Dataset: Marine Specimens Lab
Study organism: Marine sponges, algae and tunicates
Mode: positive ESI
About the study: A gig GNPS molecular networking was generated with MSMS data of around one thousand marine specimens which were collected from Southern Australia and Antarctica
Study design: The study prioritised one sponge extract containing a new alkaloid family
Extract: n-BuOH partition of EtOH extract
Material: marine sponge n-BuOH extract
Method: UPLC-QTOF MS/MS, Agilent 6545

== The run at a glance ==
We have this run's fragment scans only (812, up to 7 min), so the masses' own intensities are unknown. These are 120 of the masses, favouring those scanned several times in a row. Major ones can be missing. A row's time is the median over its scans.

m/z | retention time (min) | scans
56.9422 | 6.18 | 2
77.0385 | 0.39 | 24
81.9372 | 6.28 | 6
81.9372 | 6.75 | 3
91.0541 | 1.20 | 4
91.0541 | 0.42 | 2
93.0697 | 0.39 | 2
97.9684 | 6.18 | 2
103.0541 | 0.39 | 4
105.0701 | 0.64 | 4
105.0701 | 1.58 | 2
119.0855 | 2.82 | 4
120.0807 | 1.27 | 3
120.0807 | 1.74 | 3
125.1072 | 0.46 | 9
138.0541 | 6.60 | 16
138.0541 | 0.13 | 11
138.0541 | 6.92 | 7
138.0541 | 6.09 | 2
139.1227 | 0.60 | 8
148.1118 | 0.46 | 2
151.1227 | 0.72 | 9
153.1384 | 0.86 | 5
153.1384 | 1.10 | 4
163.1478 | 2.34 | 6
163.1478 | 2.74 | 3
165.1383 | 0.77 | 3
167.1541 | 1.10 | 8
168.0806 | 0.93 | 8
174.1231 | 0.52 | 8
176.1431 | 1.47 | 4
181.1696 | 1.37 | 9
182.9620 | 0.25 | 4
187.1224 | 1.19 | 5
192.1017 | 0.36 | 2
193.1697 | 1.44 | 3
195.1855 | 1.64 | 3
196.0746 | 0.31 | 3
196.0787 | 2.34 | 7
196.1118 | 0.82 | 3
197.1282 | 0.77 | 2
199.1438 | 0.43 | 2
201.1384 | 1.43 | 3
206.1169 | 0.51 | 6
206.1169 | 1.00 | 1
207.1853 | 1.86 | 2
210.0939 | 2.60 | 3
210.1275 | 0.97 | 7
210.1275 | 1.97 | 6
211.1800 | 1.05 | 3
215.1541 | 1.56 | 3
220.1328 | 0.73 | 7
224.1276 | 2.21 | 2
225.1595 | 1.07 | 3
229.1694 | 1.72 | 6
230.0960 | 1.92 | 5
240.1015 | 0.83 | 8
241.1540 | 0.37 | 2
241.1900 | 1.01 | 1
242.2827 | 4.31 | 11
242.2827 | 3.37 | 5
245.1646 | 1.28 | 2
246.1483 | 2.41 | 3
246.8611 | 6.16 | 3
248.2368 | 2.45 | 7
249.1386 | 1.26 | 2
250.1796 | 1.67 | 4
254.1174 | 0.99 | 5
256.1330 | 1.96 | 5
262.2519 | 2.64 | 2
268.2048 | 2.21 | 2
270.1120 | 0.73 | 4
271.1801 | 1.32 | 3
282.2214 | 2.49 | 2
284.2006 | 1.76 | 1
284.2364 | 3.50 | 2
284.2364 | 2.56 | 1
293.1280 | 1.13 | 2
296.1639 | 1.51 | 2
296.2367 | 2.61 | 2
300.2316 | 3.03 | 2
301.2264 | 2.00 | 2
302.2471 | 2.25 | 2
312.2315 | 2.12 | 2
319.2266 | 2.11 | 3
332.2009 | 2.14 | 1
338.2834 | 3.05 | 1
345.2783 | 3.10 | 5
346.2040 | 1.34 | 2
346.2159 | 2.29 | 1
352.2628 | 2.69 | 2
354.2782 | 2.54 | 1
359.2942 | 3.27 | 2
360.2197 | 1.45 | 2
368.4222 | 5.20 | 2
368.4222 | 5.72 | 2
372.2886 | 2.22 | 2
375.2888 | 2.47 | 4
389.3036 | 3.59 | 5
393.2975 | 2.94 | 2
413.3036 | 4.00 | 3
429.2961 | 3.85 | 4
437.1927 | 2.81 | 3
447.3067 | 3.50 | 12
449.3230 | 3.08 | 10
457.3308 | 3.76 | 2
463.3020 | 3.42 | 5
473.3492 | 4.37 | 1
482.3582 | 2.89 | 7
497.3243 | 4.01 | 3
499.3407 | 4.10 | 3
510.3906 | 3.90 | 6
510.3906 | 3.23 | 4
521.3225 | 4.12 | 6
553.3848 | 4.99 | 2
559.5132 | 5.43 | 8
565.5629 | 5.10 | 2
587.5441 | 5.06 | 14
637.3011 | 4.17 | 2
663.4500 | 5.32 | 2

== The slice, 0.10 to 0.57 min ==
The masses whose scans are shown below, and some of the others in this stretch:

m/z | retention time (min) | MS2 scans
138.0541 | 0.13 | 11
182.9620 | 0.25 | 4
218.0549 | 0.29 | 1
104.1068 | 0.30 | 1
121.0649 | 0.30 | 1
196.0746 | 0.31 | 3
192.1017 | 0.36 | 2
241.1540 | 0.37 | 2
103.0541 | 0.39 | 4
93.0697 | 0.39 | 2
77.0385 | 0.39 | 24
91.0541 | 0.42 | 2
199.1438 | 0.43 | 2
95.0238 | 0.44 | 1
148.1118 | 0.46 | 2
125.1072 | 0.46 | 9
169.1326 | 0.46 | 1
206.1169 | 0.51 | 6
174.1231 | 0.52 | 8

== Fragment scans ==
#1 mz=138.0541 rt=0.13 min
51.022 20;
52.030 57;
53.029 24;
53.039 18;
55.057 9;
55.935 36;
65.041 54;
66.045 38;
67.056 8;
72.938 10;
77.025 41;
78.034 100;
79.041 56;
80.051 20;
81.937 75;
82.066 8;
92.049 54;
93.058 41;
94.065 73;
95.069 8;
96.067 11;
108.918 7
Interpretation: Composition C7H8NO2+; not identified further.
Peaks:
94.065 = C6H8N+ loss of CO2
92.049 = C6H6N+ loss of CH2O2
82.066 = C5H8N+ loss of C2O2
80.051 = C5H6N+ loss of C2H2O2
78.034 = C5H4N+ loss of C2H4O2
53.039 = C4H5+ loss of C3H3NO2
51.022 = C4H3+ loss of C3H5NO2

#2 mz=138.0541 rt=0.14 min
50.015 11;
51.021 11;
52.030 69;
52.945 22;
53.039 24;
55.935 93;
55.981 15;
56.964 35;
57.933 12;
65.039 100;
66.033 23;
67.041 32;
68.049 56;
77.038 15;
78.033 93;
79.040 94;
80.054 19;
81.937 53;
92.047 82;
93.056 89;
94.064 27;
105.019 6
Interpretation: Composition C7H8NO2+; not identified further. Likely class: Pyridines and derivatives.
Peaks:
94.064 = C6H8N+ loss of CO2
78.033 = C5H4N+ loss of C2H4O2
77.038 = C6H5+ loss of CH3NO2
68.049 = C4H6N+ loss of C3H2O2
66.033 = C4H4N+ loss of C3H4O2
65.039 = C5H5+ loss of C2H3NO2
53.039 = C4H5+ loss of C3H3NO2

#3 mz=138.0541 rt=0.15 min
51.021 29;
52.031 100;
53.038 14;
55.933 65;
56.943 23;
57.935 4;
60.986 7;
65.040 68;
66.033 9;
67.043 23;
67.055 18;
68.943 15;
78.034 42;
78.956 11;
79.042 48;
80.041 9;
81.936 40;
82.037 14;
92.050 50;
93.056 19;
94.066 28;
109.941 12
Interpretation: Composition C7H8NO2+; not identified further.
Peaks:
94.066 = C6H8N+ loss of CO2
92.050 = C6H6N+ loss of CH2O2
78.034 = C5H4N+ loss of C2H4O2
67.055 = C5H7+ loss of C2HNO2
66.033 = C4H4N+ loss of C3H4O2
53.038 = C4H5+ loss of C3H3NO2

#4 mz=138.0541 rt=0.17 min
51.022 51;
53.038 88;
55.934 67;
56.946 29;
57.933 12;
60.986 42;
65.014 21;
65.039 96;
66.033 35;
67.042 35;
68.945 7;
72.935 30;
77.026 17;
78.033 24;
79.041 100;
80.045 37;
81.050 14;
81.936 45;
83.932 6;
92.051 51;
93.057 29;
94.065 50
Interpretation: Composition C7H8NO2+; not identified further.
Peaks:
94.065 = C6H8N+ loss of CO2
92.051 = C6H6N+ loss of CH2O2
78.033 = C5H4N+ loss of C2H4O2
66.033 = C4H4N+ loss of C3H4O2
65.039 = C5H5+ loss of C2H3NO2
53.038 = C4H5+ loss of C3H3NO2
51.022 = C4H3+ loss of C3H5NO2

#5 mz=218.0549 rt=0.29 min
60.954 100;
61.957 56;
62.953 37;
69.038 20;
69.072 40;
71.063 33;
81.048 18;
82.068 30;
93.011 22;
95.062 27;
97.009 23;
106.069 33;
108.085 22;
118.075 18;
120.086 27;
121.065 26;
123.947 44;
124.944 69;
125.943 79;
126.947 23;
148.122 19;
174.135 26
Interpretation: Low-mass fragments fit 95.062 C5H7N2+.

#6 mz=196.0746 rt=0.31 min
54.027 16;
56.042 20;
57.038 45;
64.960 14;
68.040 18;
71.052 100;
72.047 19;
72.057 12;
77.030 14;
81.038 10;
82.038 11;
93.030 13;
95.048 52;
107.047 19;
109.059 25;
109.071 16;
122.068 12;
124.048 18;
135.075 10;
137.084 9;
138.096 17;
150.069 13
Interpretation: Mass differences fit CH2O2 to 150.069.

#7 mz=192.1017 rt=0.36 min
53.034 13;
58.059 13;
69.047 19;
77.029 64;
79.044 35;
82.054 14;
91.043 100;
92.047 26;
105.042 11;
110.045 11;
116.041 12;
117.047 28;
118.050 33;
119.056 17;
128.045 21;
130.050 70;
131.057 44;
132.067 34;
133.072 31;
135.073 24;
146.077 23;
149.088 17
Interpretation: Composition C11H14NO2+; not identified further. This scan alone may not settle the call. Much of the strong signal is not assigned to this ion.

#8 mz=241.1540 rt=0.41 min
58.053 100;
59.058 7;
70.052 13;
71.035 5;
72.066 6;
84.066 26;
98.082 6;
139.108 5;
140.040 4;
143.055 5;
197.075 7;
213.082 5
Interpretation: Candidate ion formulas, none certain: C12H21N2O3+ 0.24.

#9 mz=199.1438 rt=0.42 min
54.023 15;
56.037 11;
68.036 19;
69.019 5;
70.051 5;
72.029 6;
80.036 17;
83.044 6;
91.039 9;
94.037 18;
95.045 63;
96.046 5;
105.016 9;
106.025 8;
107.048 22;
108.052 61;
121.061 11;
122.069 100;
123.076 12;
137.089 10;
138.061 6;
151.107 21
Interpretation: Best ion formula, uncertain: C10H19N2O2+. Much of the strong signal is not assigned to this ion.

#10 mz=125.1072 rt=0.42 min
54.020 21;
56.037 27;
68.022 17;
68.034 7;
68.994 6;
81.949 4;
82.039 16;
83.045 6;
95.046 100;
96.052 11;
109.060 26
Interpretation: Composition C7H13N2+; not identified further. This scan alone may not settle the call. Much of the strong signal is not assigned to this ion.

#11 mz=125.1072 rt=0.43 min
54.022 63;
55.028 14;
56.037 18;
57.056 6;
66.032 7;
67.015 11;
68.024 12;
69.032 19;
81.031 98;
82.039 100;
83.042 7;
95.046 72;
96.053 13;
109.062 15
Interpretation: Composition C7H13N2+; not identified further. This scan alone may not settle the call. Much of the strong signal is not assigned to this ion.

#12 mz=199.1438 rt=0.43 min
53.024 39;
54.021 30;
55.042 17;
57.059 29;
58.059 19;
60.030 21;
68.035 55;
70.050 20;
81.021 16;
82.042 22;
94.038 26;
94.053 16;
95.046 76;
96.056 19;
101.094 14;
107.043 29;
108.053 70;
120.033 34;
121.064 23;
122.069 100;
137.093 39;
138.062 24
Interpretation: Unassigned.

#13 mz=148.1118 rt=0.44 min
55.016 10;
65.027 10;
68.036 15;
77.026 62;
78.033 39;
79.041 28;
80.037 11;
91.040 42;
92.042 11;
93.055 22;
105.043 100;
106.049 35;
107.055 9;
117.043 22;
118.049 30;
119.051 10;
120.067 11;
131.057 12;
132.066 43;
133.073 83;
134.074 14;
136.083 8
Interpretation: Best ion formula, uncertain: C10H14N+. This scan alone may not settle the call. Much of the strong signal is not assigned to this ion.

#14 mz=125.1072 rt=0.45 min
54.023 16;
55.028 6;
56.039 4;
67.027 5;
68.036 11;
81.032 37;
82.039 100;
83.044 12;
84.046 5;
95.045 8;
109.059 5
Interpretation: Composition C7H13N2+; not identified further. This scan alone may not settle the call. Much of the strong signal is not assigned to this ion.

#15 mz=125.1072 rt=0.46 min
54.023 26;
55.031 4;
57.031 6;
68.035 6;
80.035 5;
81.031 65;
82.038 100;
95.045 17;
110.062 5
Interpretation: Best ion formula, uncertain: C7H13N2+. This scan alone may not settle the call. Much of the strong signal is not assigned to this ion.

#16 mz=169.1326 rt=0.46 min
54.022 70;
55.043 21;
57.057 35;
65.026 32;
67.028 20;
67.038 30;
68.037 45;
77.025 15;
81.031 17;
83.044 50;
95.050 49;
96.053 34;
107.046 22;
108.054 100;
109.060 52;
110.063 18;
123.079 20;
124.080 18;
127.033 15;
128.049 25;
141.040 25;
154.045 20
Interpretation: Best ion formula, uncertain: C9H17N2O+. This scan alone may not settle the call. Much of the strong signal is not assigned to this ion.

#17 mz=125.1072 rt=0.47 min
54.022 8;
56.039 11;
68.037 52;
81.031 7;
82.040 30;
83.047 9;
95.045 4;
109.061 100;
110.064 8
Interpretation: Best ion formula, uncertain: C7H13N2+. This scan alone may not settle the call. Much of the strong signal is not assigned to this ion.

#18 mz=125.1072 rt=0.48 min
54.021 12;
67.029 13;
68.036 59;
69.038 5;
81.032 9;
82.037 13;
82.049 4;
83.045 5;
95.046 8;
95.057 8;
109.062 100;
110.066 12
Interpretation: Best ion formula, uncertain: C7H13N2+. This scan alone may not settle the call. Much of the strong signal is not assigned to this ion.

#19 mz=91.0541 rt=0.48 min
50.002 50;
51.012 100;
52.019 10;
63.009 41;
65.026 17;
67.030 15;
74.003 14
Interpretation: Unassigned.

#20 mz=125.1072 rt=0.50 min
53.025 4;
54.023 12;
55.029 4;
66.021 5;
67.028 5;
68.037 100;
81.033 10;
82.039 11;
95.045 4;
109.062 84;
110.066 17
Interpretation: Best ion formula, uncertain: C7H13N2+. This scan alone may not settle the call. Much of the strong signal is not assigned to this ion.

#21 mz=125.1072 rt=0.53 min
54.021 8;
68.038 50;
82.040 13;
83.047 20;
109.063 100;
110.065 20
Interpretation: Best ion formula, uncertain: C7H13N2+. This scan alone may not settle the call. Much of the strong signal is not assigned to this ion.

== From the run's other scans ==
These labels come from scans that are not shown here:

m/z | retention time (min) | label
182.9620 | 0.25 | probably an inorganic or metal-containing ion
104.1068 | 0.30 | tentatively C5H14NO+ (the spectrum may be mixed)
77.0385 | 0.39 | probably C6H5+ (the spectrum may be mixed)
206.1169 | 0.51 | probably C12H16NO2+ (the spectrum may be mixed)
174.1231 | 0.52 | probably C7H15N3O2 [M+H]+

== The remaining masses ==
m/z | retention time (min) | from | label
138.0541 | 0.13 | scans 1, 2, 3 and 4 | C7H8NO2+
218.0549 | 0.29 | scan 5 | unknown
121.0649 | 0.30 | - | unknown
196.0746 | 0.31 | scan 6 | unknown
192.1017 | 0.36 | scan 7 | probably C11H14NO2+ (the spectrum may be mixed)
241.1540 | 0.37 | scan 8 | unknown
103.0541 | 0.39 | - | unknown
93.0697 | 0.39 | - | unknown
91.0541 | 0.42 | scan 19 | unknown
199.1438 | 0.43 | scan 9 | tentatively C10H19N2O2+ (the spectrum may be mixed)
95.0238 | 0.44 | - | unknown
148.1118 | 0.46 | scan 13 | tentatively C10H14N+ (the spectrum may be mixed)
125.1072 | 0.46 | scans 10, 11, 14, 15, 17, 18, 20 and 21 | probably C7H13N2+ (the spectrum may be mixed)
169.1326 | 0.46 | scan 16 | tentatively C9H17N2O+ (the spectrum may be mixed)